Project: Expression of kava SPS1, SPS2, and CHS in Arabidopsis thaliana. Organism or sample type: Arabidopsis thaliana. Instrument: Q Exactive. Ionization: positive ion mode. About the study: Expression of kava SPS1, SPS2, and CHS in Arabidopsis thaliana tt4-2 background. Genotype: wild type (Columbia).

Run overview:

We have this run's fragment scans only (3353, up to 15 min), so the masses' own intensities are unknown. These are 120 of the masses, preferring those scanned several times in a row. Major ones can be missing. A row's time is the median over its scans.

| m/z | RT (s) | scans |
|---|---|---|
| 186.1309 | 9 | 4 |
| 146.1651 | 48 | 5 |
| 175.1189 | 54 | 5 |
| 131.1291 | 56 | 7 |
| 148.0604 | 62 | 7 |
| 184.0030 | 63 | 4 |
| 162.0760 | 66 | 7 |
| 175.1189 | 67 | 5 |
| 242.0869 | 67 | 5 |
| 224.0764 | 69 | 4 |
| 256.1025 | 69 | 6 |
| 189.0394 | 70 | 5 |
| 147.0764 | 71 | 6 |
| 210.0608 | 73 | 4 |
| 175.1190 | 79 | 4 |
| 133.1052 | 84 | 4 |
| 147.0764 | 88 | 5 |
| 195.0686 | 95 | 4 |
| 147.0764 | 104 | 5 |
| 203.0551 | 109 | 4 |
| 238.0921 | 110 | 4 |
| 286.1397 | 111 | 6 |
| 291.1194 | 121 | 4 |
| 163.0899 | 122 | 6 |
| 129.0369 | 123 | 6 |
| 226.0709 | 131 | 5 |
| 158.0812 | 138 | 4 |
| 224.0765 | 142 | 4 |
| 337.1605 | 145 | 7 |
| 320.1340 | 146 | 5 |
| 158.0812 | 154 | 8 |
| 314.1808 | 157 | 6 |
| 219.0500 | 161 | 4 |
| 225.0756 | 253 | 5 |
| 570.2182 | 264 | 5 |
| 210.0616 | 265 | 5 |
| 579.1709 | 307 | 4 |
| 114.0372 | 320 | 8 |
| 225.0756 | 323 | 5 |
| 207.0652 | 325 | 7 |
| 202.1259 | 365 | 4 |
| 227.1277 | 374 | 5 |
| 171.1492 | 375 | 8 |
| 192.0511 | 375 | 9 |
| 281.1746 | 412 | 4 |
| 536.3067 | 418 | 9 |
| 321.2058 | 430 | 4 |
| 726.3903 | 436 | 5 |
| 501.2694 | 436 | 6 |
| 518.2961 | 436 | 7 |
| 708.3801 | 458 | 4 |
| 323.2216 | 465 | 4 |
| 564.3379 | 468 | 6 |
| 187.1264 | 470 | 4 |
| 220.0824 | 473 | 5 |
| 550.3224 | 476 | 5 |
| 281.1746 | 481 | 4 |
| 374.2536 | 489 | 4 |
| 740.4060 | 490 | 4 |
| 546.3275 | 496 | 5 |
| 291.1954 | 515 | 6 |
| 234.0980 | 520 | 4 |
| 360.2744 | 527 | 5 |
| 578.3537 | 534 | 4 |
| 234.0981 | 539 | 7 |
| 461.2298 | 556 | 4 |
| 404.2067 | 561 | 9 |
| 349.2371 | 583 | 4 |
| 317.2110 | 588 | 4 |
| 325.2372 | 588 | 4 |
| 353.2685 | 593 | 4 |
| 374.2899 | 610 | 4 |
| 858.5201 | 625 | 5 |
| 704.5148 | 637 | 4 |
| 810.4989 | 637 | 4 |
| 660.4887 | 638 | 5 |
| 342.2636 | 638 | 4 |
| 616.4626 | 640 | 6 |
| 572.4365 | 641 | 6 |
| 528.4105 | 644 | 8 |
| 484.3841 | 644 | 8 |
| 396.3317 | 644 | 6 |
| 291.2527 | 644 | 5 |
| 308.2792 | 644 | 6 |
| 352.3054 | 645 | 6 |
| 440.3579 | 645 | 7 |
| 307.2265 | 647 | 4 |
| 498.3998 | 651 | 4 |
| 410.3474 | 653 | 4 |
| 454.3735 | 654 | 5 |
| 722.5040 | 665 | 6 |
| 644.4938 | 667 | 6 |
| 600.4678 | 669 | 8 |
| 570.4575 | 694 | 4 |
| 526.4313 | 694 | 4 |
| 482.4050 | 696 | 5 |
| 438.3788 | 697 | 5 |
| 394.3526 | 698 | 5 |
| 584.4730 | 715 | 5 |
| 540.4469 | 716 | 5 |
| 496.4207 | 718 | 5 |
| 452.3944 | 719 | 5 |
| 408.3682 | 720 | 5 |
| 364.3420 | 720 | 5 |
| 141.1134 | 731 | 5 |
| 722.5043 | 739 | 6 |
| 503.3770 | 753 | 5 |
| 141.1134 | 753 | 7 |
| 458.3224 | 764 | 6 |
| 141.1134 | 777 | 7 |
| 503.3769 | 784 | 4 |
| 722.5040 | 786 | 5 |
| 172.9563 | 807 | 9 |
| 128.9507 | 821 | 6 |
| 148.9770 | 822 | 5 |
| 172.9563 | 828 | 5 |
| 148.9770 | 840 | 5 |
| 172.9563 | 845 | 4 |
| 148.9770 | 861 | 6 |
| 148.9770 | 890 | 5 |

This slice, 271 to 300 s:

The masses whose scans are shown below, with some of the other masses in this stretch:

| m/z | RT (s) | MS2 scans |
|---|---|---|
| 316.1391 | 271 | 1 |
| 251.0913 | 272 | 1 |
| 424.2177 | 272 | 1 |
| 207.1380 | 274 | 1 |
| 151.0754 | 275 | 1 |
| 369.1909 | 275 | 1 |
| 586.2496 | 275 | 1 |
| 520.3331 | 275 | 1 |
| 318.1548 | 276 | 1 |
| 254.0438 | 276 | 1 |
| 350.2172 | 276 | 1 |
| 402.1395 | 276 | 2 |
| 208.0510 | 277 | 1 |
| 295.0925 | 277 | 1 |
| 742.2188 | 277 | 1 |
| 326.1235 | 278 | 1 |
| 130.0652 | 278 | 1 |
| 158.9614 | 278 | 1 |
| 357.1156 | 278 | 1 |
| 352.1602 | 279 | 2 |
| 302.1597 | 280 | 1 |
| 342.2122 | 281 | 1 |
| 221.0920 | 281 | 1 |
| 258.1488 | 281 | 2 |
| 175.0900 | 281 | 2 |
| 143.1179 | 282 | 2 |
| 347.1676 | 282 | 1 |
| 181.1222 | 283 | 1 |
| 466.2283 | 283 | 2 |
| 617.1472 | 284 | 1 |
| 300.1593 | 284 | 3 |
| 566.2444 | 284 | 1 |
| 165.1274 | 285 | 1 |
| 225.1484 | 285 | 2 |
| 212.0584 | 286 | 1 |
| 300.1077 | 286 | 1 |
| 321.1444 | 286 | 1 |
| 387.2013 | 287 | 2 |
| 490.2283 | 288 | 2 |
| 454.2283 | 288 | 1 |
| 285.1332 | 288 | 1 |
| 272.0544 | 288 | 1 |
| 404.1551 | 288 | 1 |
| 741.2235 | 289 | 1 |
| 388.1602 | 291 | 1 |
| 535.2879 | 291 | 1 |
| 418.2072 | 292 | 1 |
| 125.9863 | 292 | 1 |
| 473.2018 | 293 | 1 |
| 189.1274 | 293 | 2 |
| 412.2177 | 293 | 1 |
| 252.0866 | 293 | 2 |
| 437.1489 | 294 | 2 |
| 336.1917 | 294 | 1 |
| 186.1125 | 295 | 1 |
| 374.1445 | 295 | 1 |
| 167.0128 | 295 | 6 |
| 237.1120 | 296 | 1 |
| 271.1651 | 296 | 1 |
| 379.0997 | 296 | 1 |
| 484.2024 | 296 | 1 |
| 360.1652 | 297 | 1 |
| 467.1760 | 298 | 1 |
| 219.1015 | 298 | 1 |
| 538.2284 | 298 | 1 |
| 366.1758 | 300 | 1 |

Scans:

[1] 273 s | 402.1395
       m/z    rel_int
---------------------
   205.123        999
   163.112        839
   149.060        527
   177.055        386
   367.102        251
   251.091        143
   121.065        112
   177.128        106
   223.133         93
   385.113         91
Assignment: Tentative composition C17H24NO10+. Estimated probability 0.83.
Assigned peaks: 385.113: C17H21O10+ loss of NH3; 367.102: C17H19O9+ loss of H2O + NH3; 251.091: C13H15O5+; 223.133: C13H19O3+; 205.123: C13H17O2+; 177.128: C12H17O+; 177.055: C10H9O3+; 163.112: C11H15O+; 149.060: C9H9O2+; 121.065: C8H9O+

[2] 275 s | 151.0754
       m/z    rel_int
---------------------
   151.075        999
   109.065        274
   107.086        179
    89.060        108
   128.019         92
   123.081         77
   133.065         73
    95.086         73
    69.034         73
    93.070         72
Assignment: The ion is C9H11O2+. Estimated probability 1.00.
Assigned peaks: 151.075: C9H11O2+ (precursor); 133.065: C9H9O+ loss of H2O; 123.081: C8H11O+ loss of CO; 109.065: C7H9O+ loss of C2H2O; 107.086: C8H11+ loss of CO2; 95.086: C7H11+ loss of C2O2; 93.070: C7H9+ loss of C2H2O2; 69.034: C4H5O+ loss of C5H6O

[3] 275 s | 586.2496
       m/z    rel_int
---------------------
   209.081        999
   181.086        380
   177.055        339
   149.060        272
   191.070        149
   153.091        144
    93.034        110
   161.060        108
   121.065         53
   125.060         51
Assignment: Tentatively Citrusin B, COc1cc(C(O)C(CO)Oc2c(OC)cc(C=CCO)cc2OC)ccc1OC1OC(CO)C(O)C(O)C1O or a related isomer (C27H36O13, [M+NH4]+). Estimated probability 0.52.
Assigned peaks: 209.081: C11H13O4+; 191.070: C11H11O3+; 181.086: C10H13O3+; 177.055: C10H9O3+; 161.060: C10H9O2+; 153.091: C9H13O2+; 149.060: C9H9O2+; 125.060: C7H9O2+; 121.065: C8H9O+; 93.034: C6H5O+
Candidates for C27H36O13 [M+NH4]+, with the chance of each: Citrusin B, COc1cc(C(O)C(CO)Oc2c(OC)cc(C=CCO)cc2OC)ccc1OC1OC(CO)C(O)C(O)C1O: 0.30; Guaiacylglycerol beta-sinapyl ether 7-O-glucoside, COc1cc(C(OC2OC(CO)C(O)C(O)C2O)C(CO)Oc2c(OC)cc(C=CCO)cc2OC)ccc1O: 0.11; COc1cc(C(O)C(CO)Oc2c(OC)cc(C=CCOC3OC(CO)C(O)C(O)C3O)cc2OC)ccc1O: 0.03; none of these: 0.56

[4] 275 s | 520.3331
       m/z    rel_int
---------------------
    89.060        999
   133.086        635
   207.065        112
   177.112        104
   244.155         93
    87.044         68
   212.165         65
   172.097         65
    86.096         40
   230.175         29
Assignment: C22H46O12, seen as [M+NH4]+; assigned to undecaethylene glycol, OCCOCCOCCOCCOCCOCCOCCOCCOCCOCCOCCO. Estimated probability 0.93. Likely class: Organooxygen compounds.
Assigned peaks: 244.155: C12H22NO4+; 212.165: C12H22NO2+; 207.065: C11H11O4+; 177.112: C8H17O4+; 172.097: C8H14NO3+; 133.086: C6H13O3+; 89.060: C4H9O2+; 87.044: C4H7O2+
Candidates for C22H46O12 [M+NH4]+, with the chance of each: undecaethylene glycol, OCCOCCOCCOCCOCCOCCOCCOCCOCCOCCOCCO: 0.93; none of these: 0.07

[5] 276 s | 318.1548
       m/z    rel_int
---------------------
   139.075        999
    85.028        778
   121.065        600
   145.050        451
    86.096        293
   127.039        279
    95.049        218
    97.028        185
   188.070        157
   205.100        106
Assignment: The ion is C14H24NO7+. Estimated probability 1.00.
Assigned peaks: 188.070: C11H10NO2+; 145.050: C6H9O4+; 139.075: C8H11O2+; 127.039: C6H7O3+; 121.065: C8H9O+; 97.028: C5H5O2+; 95.049: C6H7O+; 85.028: C4H5O2+

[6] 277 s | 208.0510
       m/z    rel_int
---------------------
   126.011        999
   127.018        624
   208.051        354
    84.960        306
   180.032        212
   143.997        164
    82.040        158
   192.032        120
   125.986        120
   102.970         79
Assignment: Low-mass fragments fit 82.040 C3H4N3+. No confident formula. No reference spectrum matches.

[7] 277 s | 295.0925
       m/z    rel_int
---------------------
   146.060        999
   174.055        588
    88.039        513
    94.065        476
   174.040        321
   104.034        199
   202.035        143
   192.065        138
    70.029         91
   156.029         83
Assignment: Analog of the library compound (CC(=O)NC(CC(=O)c1ccccc1N)C(=O)O); mass difference +43.9898, +CO2. 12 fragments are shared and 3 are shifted. That gives C13H14N2O6 ([M+H]+). Probably a carboxyl group added; the site is not known.
Assigned peaks: 202.035: C7H8NO6+ loss of C6H7N; 192.065: C10H10NO3+; 174.055: C10H8NO2+; 174.040: C6H8NO5+; 146.060: C9H8NO+; 104.034: C3H6NO3+; 94.065: C6H8N+; 88.039: C3H6NO2+; 70.029: C3H4NO+

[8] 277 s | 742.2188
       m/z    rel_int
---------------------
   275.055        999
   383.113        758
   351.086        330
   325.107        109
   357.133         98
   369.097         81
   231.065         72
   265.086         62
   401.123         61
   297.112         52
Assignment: Tentative composition C32H40NO19+. Estimated probability 0.75.
Assigned peaks: 401.123: C21H21O8+; 383.113: C21H19O7+; 369.097: C20H17O7+; 357.133: C20H21O6+; 351.086: C20H15O6+; 325.107: C19H17O5+; 297.112: C18H17O4+; 275.055: C14H11O6+; 265.086: C17H13O3+; 231.065: C13H11O4+

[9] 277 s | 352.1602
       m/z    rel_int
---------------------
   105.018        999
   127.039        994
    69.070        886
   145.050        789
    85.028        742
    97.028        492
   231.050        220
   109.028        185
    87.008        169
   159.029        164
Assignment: Likely formula C14H22O9 ([M+NH4]+, ion C14H26NO9+). Estimated probability 0.99.
Assigned peaks: 159.029: C6H7O5+; 145.050: C6H9O4+; 127.039: C6H7O3+; 109.028: C6H5O2+; 105.018: C3H5O4+; 97.028: C5H5O2+; 87.008: C3H3O3+; 85.028: C4H5O2+; 69.070: C5H9+
Candidates for C14H22O9 [M+NH4]+, with the chance of each: CC(C)=CCOC1OC(COC(=O)CC(=O)O)C(O)C(O)C1O (in silico): 0.10; C=CC(C)(C)OC1OC(COC(=O)CC(=O)O)C(O)C(O)C1O (in silico): 0.04; none of these: 0.86

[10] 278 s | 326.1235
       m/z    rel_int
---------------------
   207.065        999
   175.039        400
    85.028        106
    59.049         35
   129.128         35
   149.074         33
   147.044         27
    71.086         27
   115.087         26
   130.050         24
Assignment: The ion is C15H20NO7+. Estimated probability 1.00.
Assigned peaks: 207.065: C11H11O4+; 175.039: C10H7O3+; 85.028: C4H5O2+

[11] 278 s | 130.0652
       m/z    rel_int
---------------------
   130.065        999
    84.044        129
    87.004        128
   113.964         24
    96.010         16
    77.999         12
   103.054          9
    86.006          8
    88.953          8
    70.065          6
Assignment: The ion is C9H8N+. May be an in-source fragment.

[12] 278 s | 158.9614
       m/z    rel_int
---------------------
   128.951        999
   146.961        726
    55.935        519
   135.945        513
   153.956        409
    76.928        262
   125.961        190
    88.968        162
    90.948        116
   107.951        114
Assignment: Likely salt cluster ion. Estimated probability 0.80.

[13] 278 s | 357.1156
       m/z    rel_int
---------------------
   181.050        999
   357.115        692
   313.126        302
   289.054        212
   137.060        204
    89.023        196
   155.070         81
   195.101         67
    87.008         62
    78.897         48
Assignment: Appears at about the same time as scan 9, and the two masses fit one molecule, C14H22O9, as [M+NH4]+ there and [M+Na]+ here. So this ion is probably C14H22NaO9+.
Assigned peaks: 357.115: C14H22NaO9+ (precursor); 313.126: C13H22NaO7+ loss of CO2; 195.101: C11H15O3+; 181.050: C9H9O4+; 155.070: C8H11O3+; 137.060: C8H9O2+; 89.023: C3H5O3+; 87.008: C3H3O3+

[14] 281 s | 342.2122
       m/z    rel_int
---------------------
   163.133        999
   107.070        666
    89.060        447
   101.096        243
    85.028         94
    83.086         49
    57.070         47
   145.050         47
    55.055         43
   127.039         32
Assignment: [M+NH4]+ of C14H28O8; probably CCCCOCCOCCOC1OC(CO)C(O)C(O)C1O or a near isomer. Estimated probability 0.74. Likely class: Organooxygen compounds.
Assigned peaks: 163.133: C8H19O3+; 145.050: C6H9O4+; 107.070: C4H11O3+; 101.096: C6H13O+; 89.060: C4H9O2+; 85.028: C4H5O2+; 83.086: C6H11+; 57.070: C4H9+; 55.055: C4H7+

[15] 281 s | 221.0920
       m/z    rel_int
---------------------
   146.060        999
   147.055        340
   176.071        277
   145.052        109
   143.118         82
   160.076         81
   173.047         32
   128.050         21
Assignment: [M+H]+ of C11H12N2O3; best candidate, uncertain: 2-(1-methoxy-2-oxo-3H-indol-3-yl)acetamide, CON1C(=O)C(CC(N)=O)c2ccccc21. Estimated probability 0.56.
Assigned peaks: 176.071: C10H10NO2+ loss of CH3NO; 160.076: C10H10NO+ loss of CH3NO2; 147.055: C8H7N2O+ loss of C3H6O2; 146.060: C9H8NO+ loss of C2H5NO2; 145.052: C9H7NO+•
Candidates for C11H12N2O3 [M+H]+, with the chance of each: 2-(1-methoxy-2-oxo-3H-indol-3-yl)acetamide, CON1C(=O)C(CC(N)=O)c2ccccc21: 0.56; none of these: 0.44

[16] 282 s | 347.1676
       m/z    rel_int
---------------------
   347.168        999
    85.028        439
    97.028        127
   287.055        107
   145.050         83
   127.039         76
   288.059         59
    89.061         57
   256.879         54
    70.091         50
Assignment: Elutes with scan 14, and the two masses fit one molecule, C14H28O8, as [M+NH4]+ there and [M+Na]+ here. Tentatively CCCCOCCOCCOC1OC(CO)C(O)C(O)C1O or a related isomer (C14H28O8, [M+Na]+). Estimated probability 0.70. Likely class: Organooxygen compounds. Another ion of the same compound would help confirm this.
Assigned peaks: 347.168: C14H28NaO8+ (precursor); 145.050: C6H9O4+; 127.039: C6H7O3+; 97.028: C5H5O2+; 85.028: C4H5O2+

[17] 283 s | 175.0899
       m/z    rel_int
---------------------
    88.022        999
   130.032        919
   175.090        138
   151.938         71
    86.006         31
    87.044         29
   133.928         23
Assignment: [M+H]+ of C7H14N2OS; best candidate, uncertain: N,N-dimethylmorpholine-4-carbothioamide, CN(C)C(=S)N1CCOCC1. Estimated probability 0.59.
Assigned peaks: 175.090: C7H15N2OS+ (precursor); 130.032: C5H8NOS+ loss of C2H7N; 88.022: C3H6NS+ loss of C4H9NO
Candidates for C7H14N2OS [M+H]+, with the chance of each: N,N-dimethylmorpholine-4-carbothioamide, CN(C)C(=S)N1CCOCC1: 0.59; none of these: 0.41

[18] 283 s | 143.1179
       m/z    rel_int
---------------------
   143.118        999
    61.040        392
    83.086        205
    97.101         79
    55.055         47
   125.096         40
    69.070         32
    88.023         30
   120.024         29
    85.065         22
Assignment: Likely formula C7H14N2O ([M+H]+, ion C7H15N2O+). Estimated probability 0.90.
Assigned peaks: 143.118: C7H15N2O+ (precursor); 85.065: C5H9O+ loss of C2H6N2; 83.086: C6H11+ loss of CH4N2O; 69.070: C5H9+ loss of C2H6N2O; 55.055: C4H7+ loss of C3H8N2O
Candidates for C7H14N2O [M+H]+, with the chance of each: cyclohexylurea, NC(=O)NC1CCCCC1: 0.35; N-cyclohexyl-N-methylnitrous amide, CN(N=O)C1CCCCC1: 0.04; none of these: 0.61

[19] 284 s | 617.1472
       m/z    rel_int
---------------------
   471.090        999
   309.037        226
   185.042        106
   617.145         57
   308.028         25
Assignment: [M+Na]+ of C27H30O15: Kaempferol-3-O-glucoside-7-O-rhamnoside, CC1OC(Oc2cc(O)c3c(=O)c(OC4OC(CO)C(O)C(O)C4O)c(-c4ccc(O)cc4)oc3c2)C(O)C(O)C1O, or an isomer much like it. Estimated probability 0.95. Likely class: Flavonoids.
Assigned peaks: 617.145: C27H30NaO15+ (precursor); 471.090: C21H20NaO11+; 309.037: C15H10NaO6+; 185.042: C6H10NaO5+
Candidates for C27H30O15 [M+Na]+, with the chance of each: Kaempferol-3-O-glucoside-7-O-rhamnoside, CC1OC(Oc2cc(O)c3c(=O)c(OC4OC(CO)C(O)C(O)C4O)c(-c4ccc(O)cc4)oc3c2)C(O)C(O)C1O: 0.31; kaempferol 3-O-rhamnoside-7-O-glucoside, CC1OC(Oc2c(-c3ccc(O)cc3)oc3cc(OC4OC(CO)C(O)C(O)C4O)cc(O)c3c2=O)C(O)C(O)C1O: 0.11; CC1OC(Oc2cc(O)cc3oc(-c4ccc(O)cc4)c(OC4OC(CO)C(O)C(O)C4O)c(=O)c23)C(O)C(O)C1O: 0.03; none of these: 0.55

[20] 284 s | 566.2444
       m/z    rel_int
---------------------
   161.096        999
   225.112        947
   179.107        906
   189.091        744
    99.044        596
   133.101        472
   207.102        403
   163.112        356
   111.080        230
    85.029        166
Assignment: Likely formula C24H36O14 ([M+NH4]+, ion C24H40NO14+). Estimated probability 0.98.
Assigned peaks: 225.112: C12H17O4+; 207.102: C12H15O3+; 189.091: C12H13O2+; 179.107: C11H15O2+; 163.112: C11H15O+; 161.096: C11H13O+; 133.101: C10H13+; 111.080: C7H11O+; 99.044: C5H7O2+; 85.029: C4H5O2+

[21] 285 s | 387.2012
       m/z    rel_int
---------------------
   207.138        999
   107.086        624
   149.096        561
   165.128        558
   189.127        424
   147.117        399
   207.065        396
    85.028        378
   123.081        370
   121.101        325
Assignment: Likely formula C19H30O8 ([M+H]+, ion C19H31O8+). Estimated probability 0.84.
Assigned peaks: 207.138: C13H19O2+; 207.065: C11H11O4+; 189.127: C13H17O+; 165.128: C11H17O+; 149.096: C10H13O+; 147.117: C11H15+; 123.081: C8H11O+; 121.101: C9H13+; 107.086: C8H11+; 85.028: C4H5O2+
Candidates for C19H30O8 [M+H]+, with the chance of each: CC(=O)C=CC12OC1(C)CC(OC1OC(CO)C(O)C(O)C1O)CC2(C)C: 0.17; CC(=O)C=CC12OC(CC1(C)C)CC2(C)OC1OC(CO)C(O)C(O)C1O: 0.04; CC(=O)CCC1=C(C)C(=O)C(OC2OC(CO)C(O)C(O)C2O)CC1(C)C: 0.03; none of these: 0.76

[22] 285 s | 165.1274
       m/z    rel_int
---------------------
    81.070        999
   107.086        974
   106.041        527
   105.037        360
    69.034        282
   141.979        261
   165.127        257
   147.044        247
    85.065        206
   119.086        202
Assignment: The ion is C11H17O+. Estimated probability 1.00.
Assigned peaks: 165.127: C11H17O+ (precursor); 119.086: C9H11+ loss of C2H6O; 107.086: C8H11+ loss of C3H6O; 85.065: C5H9O+ loss of C6H8; 81.070: C6H9+ loss of C5H8O; 69.034: C4H5O+ loss of C7H12
Candidates for C11H16O [M+H]+, with the chance of each: 4,8-dimethylnona-3,5,7-trien-2-one, CC(=O)C=C(C)C=CC=C(C)C: 0.05; CC(=O)C=CC=C(C)C=C(C)C (in silico): 0.03; 4,6-dimethylnona-3,5,7-trien-2-one, CC=CC(C)=CC(C)=CC(C)=O: 0.03; none of these: 0.89

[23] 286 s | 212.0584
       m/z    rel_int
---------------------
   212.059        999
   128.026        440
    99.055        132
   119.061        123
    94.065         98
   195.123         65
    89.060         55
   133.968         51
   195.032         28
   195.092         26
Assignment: Tentative formulas, best first: C9H11ClN3O+, score 0.71; C8H11N3O2P+, score 0.09. If right, neutral C9H10ClN3O, [M+H]+. Under C9H11ClN3O+: peaks explained: 195.032 C9H8ClN2O+, 128.026 C6H7ClN+, 119.061 C7H7N2+, 99.055 C4H7N2O+, 94.065 C6H8N+. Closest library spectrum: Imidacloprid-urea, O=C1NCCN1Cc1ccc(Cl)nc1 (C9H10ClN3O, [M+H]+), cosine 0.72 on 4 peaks; too weak to name it.

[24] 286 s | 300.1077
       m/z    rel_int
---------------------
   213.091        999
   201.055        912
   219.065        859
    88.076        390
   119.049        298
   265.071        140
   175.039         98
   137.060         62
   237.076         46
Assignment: Tentative composition C13H18NO7+. Estimated probability 0.82.
Assigned peaks: 265.071: C13H13O6+ loss of H2O + NH3; 237.076: C12H13O5+ loss of CH5NO2; 219.065: C12H11O4+; 201.055: C12H9O3+; 175.039: C10H7O3+; 137.060: C8H9O2+; 119.049: C8H7O+

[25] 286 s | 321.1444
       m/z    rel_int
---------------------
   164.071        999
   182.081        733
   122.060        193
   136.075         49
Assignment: The ion is C16H21N2O5+. Estimated probability 0.98.
Assigned peaks: 182.081: C9H12NO3+; 164.071: C9H10NO2+; 136.075: C8H10NO+; 122.060: C7H8NO+

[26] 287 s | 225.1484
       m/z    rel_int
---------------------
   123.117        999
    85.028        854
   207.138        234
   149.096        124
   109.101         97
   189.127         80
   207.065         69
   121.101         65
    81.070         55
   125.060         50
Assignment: The ion is C13H21O3+. Estimated probability 1.00.
Assigned peaks: 207.138: C13H19O2+ loss of H2O; 189.127: C13H17O+ loss of 2 H2O; 149.096: C10H13O+ loss of C3H8O2; 125.060: C7H9O2+; 123.117: C9H15+; 121.101: C9H13+; 109.101: C8H13+; 85.028: C4H5O2+; 81.070: C6H9+

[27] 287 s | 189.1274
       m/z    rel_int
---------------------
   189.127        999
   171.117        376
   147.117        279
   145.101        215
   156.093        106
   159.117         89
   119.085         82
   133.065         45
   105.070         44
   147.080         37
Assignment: The ion is C13H17O+. Estimated probability 1.00.
Assigned peaks: 189.127: C13H17O+ (precursor); 171.117: C13H15+ loss of H2O; 159.117: C12H15+ loss of CH2O; 156.093: C12H12+•; 147.117: C11H15+ loss of C2H2O; 147.080: C10H11O+ loss of C3H6; 145.101: C11H13+ loss of C2H4O; 133.065: C9H9O+ loss of C4H8; 119.085: C9H11+ loss of C4H6O; 105.070: C8H9+ loss of C5H8O

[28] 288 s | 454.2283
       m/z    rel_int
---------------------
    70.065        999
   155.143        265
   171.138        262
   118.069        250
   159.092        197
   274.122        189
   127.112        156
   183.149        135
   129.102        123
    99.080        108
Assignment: Low-mass fragments fit 171.138 C10H19O2+, 159.092 C10H11N2+, 155.143 C10H19O+, 129.102 C6H13N2O+, 127.112 C8H15O+, 99.080 C6H11O+, 70.065 C4H8N+. Commonly read as 159.092 (tryptophan immonium), 70.065 (proline immonium), though other structures fit. No confident formula. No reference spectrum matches.

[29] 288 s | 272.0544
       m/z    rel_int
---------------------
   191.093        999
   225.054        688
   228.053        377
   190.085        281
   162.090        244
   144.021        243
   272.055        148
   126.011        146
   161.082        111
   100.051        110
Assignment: Likely formula C9H10ClN5O3 ([M+H]+, ion C9H11ClN5O3+). Estimated probability 0.99.
Assigned peaks: 272.055: C9H11ClN5O3+ (precursor); 191.093: C9H11N4O+ loss of ClNO2; 190.085: C9H10N4O+•; 162.090: C8H10N4+•; 161.082: C8H9N4+; 144.021: C6H7ClNO+; 126.011: C6H5ClN+; 100.051: C3H6N3O+
Candidates for C9H10ClN5O3 [M+H]+, with the chance of each: O=[N+]([O-])NC1=NCC(O)N1Cc1ccc(Cl)nc1: 0.25; O=[N+]([O-])N=C1NCOCN1Cc1ccc(Cl)nc1: 0.08; O=[N+]([O-])N=C1NCOC(Cc2ccc(Cl)nc2)N1: 0.06; O=[N+]([O-])N=C1NOCCN1Cc1ccc(Cl)nc1: 0.04; none of these: 0.57

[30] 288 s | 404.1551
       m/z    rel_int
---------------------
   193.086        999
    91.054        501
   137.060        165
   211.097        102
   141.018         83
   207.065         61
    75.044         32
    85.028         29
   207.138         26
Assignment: Likely formula C17H22O10 ([M+NH4]+, ion C17H26NO10+). Estimated probability 0.99. Likely class: Organooxygen compounds.
Assigned peaks: 211.097: C11H15O4+; 207.065: C11H11O4+; 193.086: C11H13O3+; 141.018: C6H5O4+; 137.060: C8H9O2+; 91.054: C7H7+
Candidates for C17H22O10 [M+NH4]+, with the chance of each: O=C(Cc1ccccc1)OCC(CO)OC1OC(C(=O)O)C(O)C(O)C1O (in silico): 0.07; O=C(Cc1ccccc1)OCC(O)COC1OC(C(=O)O)C(O)C(O)C1O (in silico): 0.04; none of these: 0.89

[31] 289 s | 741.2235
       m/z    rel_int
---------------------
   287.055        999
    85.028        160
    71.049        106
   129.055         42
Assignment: Likely formula C33H40O19 ([M+H]+, ion C33H41O19+). Estimated probability 0.99. Likely class: Flavonoids.
Assigned peaks: 287.055: C15H11O6+; 129.055: C6H9O3+; 85.028: C4H5O2+; 71.049: C4H7O+
Candidates for C33H40O19 [M+H]+, with the chance of each: Kaempferol-3-Glucoside-2''-Rhamnoside-7-Rhamnoside, CC1OC(Oc2cc(O)c3c(=O)c(OC4OC(CO)C(O)C(O)C4OC4OC(C)C(O)C(O)C4O)c(-c4ccc(O)cc4)oc3c2)C(O)C(O)C1O: 0.16; CC1OC(Oc2cc(O)c3c(=O)c(OC4OC(C)C(O)C(O)C4OC4OC(CO)C(O)C(O)C4O)c(-c4ccc(O)cc4)oc3c2)C(O)C(O)C1O: 0.10; CC1OC(Oc2c(-c3ccc(O)cc3)oc3cc(OC4OC(CO)C(O)C(O)C4OC4OC(C)C(O)C(O)C4O)cc(O)c3c2=O)C(O)C(O)C1O: 0.09; CC1OC(Oc2cc(O)c3c(=O)c(OC4OC(C)C(OC5OC(CO)C(O)C(O)C5O)C(O)C4O)c(-c4ccc(O)cc4)oc3c2)C(O)C(O)C1O: 0.08; none of these: 0.57

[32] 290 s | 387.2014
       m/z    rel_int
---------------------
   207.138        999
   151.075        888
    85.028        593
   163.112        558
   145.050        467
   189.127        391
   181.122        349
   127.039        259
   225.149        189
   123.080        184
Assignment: The ion is C19H31O8+. Estimated probability 0.98.
Assigned peaks: 225.149: C13H21O3+; 207.138: C13H19O2+; 189.127: C13H17O+; 181.122: C11H17O2+; 163.112: C11H15O+; 151.075: C9H11O2+; 145.050: C6H9O4+; 127.039: C6H7O3+; 123.080: C8H11O+; 85.028: C4H5O2+

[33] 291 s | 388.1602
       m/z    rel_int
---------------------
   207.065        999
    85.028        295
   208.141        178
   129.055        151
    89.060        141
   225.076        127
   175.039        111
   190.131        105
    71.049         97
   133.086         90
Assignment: Likely formula C17H22O9 ([M+NH4]+, ion C17H26NO9+). Estimated probability 0.95.
Assigned peaks: 225.076: C11H13O5+; 207.065: C11H11O4+; 175.039: C10H7O3+; 133.086: C6H13O3+; 129.055: C6H9O3+; 89.060: C4H9O2+; 85.028: C4H5O2+; 71.049: C4H7O+
Candidates for C17H22O9 [M+NH4]+, with the chance of each: COc1cc(C=CC(=O)O)cc(OC)c1OC1OC(C)C(O)C(O)C1O (in silico): 0.11; none of these: 0.89

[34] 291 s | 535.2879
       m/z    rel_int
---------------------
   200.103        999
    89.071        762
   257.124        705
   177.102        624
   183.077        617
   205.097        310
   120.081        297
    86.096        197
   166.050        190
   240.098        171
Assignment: Tentative composition C25H39N6O7+. Estimated probability 0.57.
Assigned peaks: 257.124: C10H17N4O4+; 240.098: C10H14N3O4+; 205.097: C11H13N2O2+; 200.103: C8H14N3O3+; 183.077: C8H11N2O3+; 177.102: C10H13N2O+; 166.050: C8H8NO3+; 120.081: C8H10N+; 89.071: C3H9N2O+; 86.096: C5H12N+

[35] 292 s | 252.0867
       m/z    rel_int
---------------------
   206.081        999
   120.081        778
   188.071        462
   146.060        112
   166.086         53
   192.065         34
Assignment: [M+H]+ of C12H13NO5, probably n-carboxyacetyl-d-phenylalanine, O=C(O)CC(=O)NC(Cc1ccccc1)C(=O)O. Estimated probability 0.75. Likely class: Carboxylic acids and derivatives.
Assigned peaks: 206.081: C11H12NO3+ loss of CH2O2; 188.071: C11H10NO2+ loss of CH2O2 + H2O; 166.086: C9H12NO2+ loss of C3H2O3; 146.060: C9H8NO+; 120.081: C8H10N+ phenylalanine immonium
Candidates for C12H13NO5 [M+H]+, with the chance of each: n-carboxyacetyl-d-phenylalanine, O=C(O)CC(=O)NC(Cc1ccccc1)C(=O)O: 0.75; none of these: 0.25

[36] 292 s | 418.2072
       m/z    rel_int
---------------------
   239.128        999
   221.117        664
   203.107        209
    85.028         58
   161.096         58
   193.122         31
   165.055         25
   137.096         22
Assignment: Likely formula C19H28O9 ([M+NH4]+, ion C19H32NO9+). Estimated probability 0.99.
Assigned peaks: 239.128: C13H19O4+; 221.117: C13H17O3+; 203.107: C13H15O2+; 161.096: C11H13O+; 85.028: C4H5O2+
Candidates for C19H28O9 [M+NH4]+, with the chance of each: CC(=O)C=CC12OC1(C)C(=O)C(OC1OC(CO)C(O)C(O)C1O)CC2(C)C: 0.21; Hexose +, CC1=CC(=O)CC(C)(C)C1(O)C=CC(=O)COC1OC(CO)C(O)C(O)C1O: 0.08; CC(=O)C=CC12OC1(C)C(OC1OC(CO)C(O)C(O)C1O)C(=O)CC2(C)C (in silico): 0.06; none of these: 0.65

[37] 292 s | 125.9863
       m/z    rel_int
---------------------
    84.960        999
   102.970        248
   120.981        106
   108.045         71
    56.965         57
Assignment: Probably not a sample metabolite as such: calcium adduct ion, CaC3H4NO2+. Estimated probability 0.65.

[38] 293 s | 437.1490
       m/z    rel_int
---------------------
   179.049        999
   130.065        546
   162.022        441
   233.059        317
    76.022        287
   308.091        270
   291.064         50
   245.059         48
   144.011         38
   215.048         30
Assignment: C19H24N4O6S, [M+H]+, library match (level 2). SMILES N(Cc1c[nH]c2ccccc12)C(CCC(=O)NC(CS)C(=O)NCC(=O)O)C(=O)O.
Assigned peaks: 162.022: C5H8NO3S+; 144.011: C5H6NO2S+; 130.065: C9H8N+ indolylmethyl (quinolinium); 76.022: C2H6NS+

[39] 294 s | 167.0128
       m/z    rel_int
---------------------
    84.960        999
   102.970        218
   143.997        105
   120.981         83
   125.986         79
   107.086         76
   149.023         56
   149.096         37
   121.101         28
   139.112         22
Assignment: Likely inorganic or metal-containing ion. Estimated probability 0.80.

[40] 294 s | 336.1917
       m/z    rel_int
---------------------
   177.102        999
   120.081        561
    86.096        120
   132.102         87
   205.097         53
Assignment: Likely formula C17H25N3O4 ([M+H]+, ion C17H26N3O4+). Estimated probability 1.00.
Assigned peaks: 205.097: C11H13N2O2+; 177.102: C10H13N2O+; 132.102: C6H14NO2+; 120.081: C8H10N+; 86.096: C5H12N+
Candidates for C17H25N3O4 [M+H]+, with the chance of each: Gly-Phe-Leu, CC(C)CC(NC(=O)C(Cc1ccccc1)NC(=O)CN)C(=O)O: 0.20; Gly-Phe-Ile, CCC(C)C(NC(=O)C(Cc1ccccc1)NC(=O)CN)C(=O)O: 0.06; Phe-Gly-Leu, CC(C)CC(NC(=O)CNC(=O)C(N)Cc1ccccc1)C(=O)O: 0.03; none of these: 0.71

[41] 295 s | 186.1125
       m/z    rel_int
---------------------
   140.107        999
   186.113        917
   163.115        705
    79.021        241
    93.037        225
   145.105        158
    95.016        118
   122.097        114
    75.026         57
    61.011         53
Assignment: Likely formula C9H15NO3 ([M+H]+, ion C9H16NO3+).

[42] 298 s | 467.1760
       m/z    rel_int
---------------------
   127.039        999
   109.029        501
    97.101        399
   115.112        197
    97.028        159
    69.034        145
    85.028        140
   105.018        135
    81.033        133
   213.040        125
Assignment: Low-mass fragments fit 127.039 C6H7O3+, 115.112 C7H15O+, 109.029 C6H5O2+, 105.018 C3H5O4+, 97.101 C7H13+, 97.028 C5H5O2+, 85.028 C4H5O2+, 81.033 C5H5O+, 69.034 C4H5O+. No confident formula. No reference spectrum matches.

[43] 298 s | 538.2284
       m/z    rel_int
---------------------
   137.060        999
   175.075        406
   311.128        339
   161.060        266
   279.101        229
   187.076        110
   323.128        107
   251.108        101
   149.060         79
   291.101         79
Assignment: Tentatively COc1cc(C2Oc3c(OC)cc(C=CCO)cc3C2COC2OC(CO)C(O)C(O)C2O)ccc1O or a related isomer (C26H32O11, [M+NH4]+). Estimated probability 0.51. Likely class: 2-arylbenzofuran flavonoids.
Assigned peaks: 311.128: C19H19O4+; 291.101: C19H15O3+; 279.101: C18H15O3+; 251.108: C17H15O2+; 187.076: C12H11O2+; 175.075: C11H11O2+; 161.060: C10H9O2+; 149.060: C9H9O2+; 137.060: C8H9O2+

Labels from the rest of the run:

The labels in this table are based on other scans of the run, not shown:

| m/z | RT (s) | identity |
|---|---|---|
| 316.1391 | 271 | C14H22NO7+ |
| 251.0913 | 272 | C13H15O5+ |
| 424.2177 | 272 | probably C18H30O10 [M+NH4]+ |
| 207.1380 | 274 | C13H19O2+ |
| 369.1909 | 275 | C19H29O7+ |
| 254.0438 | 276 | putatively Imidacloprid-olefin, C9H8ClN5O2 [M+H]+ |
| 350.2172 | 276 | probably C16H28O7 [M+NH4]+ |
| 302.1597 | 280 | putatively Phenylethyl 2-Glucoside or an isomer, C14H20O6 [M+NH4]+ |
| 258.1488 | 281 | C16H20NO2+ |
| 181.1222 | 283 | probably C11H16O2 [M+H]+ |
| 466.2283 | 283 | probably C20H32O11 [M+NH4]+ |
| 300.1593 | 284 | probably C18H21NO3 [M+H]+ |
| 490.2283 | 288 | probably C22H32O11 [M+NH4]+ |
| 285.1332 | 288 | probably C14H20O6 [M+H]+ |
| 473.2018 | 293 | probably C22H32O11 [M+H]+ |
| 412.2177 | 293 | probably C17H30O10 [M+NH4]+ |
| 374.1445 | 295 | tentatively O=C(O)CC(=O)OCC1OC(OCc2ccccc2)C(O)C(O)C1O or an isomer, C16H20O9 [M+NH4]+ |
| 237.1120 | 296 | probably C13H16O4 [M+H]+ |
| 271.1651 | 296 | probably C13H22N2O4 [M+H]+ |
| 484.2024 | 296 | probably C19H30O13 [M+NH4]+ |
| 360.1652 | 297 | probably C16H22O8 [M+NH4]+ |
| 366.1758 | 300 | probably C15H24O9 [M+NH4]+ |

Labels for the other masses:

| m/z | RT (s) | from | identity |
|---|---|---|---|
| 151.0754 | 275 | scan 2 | C9H11O2+ |
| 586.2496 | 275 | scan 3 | tentatively Citrusin B or an isomer, C27H36O13 [M+NH4]+ |
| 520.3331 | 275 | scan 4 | undecaethylene glycol, C22H46O12 [M+NH4]+, usually a lab contaminant |
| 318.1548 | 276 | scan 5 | C14H24NO7+ |
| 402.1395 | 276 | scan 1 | tentatively C17H24NO10+ |
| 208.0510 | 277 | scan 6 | not assigned |
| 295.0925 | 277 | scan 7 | probably C13H14N2O6 [M+H]+ |
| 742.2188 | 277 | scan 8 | tentatively C32H40NO19+ |
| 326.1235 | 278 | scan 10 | C15H20NO7+ |
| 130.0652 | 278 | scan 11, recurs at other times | probably C9H8N+ (perhaps background, or a peak's tail) |
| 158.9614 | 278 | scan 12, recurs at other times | probably a salt cluster ion (perhaps background, or a peak's tail) |
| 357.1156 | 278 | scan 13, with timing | probably [M+Na]+ of the molecule that gives 352.1602 (C14H22O9) |
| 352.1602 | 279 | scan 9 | probably C14H22O9 [M+NH4]+ |
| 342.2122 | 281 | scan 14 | likely CCCCOCCOCCOC1OC(CO)C(O)C(O)C1O or an isomer, C14H28O8 [M+NH4]+, usually a lab contaminant |
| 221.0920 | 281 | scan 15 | tentatively 2-(1-methoxy-2-oxo-3H-indol-3-yl)acetamide, C11H12N2O3 [M+H]+ |
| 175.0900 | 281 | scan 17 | tentatively N,N-dimethylmorpholine-4-carbothioamide, C7H14N2OS [M+H]+ |
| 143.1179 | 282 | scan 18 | probably C7H14N2O [M+H]+ |
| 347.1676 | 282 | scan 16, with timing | probably [M+Na]+ of the molecule that gives 342.2122 (likely CCCCOCCOCCOC1OC(CO)C(O)C(O)C1O or an isomer), usually a lab contaminant |
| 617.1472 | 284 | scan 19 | Kaempferol-3-O-glucoside-7-O-rhamnoside or an isomer, C27H30O15 [M+Na]+ |
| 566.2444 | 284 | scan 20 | probably C24H36O14 [M+NH4]+ |
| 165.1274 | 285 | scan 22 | C11H17O+ |
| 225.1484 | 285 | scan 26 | C13H21O3+ |
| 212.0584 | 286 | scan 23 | not assigned |
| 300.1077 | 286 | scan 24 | tentatively C13H18NO7+ |
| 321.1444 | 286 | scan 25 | C16H21N2O5+ |
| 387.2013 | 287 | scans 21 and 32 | probably C19H30O8 [M+H]+ |
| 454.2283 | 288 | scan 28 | not assigned |
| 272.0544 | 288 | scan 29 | probably C9H10ClN5O3 [M+H]+ |
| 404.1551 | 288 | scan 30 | probably C17H22O10 [M+NH4]+ |
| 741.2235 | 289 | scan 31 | probably C33H40O19 [M+H]+ |
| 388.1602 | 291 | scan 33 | probably C17H22O9 [M+NH4]+ |
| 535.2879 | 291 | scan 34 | tentatively C25H39N6O7+ |
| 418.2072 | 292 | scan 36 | probably C19H28O9 [M+NH4]+ |
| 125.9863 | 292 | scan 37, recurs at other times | probably a calcium adduct ion (perhaps background, or a peak's tail) |
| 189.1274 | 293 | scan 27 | C13H17O+ |
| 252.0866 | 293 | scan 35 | likely n-carboxyacetyl-d-phenylalanine, C12H13NO5 [M+H]+ |
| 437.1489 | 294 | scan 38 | putatively O=C(O)CNC(=O)C(CS)NC(=O)CCC(NCc1c[nH]c2ccccc12)C(=O)O, C19H24N4O6S [M+H]+ |
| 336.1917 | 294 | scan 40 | probably C17H25N3O4 [M+H]+ |
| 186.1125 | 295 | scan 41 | probably C9H15NO3 [M+H]+ |
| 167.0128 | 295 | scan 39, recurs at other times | probably an inorganic or metal-containing ion (perhaps background, or a peak's tail) |
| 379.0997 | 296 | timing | probably [M+Na]+ of the molecule that gives 374.1445 (tentatively O=C(O)CC(=O)OCC1OC(OCc2ccccc2)C(O)C(O)C1O or an isomer) |
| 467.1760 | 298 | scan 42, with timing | probably [M+H]+ of the molecule that gives 484.2024 (C19H30O13) |
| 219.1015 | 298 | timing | probably [M+H-H2O]+ of the molecule that gives 237.1120 (C13H16O4) |
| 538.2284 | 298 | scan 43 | tentatively COc1cc(C2Oc3c(OC)cc(C=CCO)cc3C2COC2OC(CO)C(O)C(O)C2O)ccc1O or an isomer, C26H32O11 [M+NH4]+ |

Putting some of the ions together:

- At 279 s, 2 masses probably come from one molecule, C14H22O9: 352.1602 [M+NH4]+ and 357.1156 [M+Na]+.
- At 281 s, 2 masses probably come from one molecule, likely CCCCOCCOCCOC1OC(CO)C(O)C(O)C1O or an isomer (C14H28O8), usually a lab contaminant: 342.2122 [M+NH4]+ and 347.1676 [M+Na]+.
- At 295 s, 2 masses probably come from one molecule, tentatively O=C(O)CC(=O)OCC1OC(OCc2ccccc2)C(O)C(O)C1O or an isomer (C16H20O9): 374.1445 [M+NH4]+ and 379.0997 [M+Na]+.
- At 296 s, 2 masses probably come from one molecule, C13H16O4: 237.1120 [M+H]+ and 219.1015 [M+H-H2O]+.
- At 296 s, 2 masses probably come from one molecule, C19H30O13: 484.2024 [M+NH4]+ and 467.1760 [M+H]+.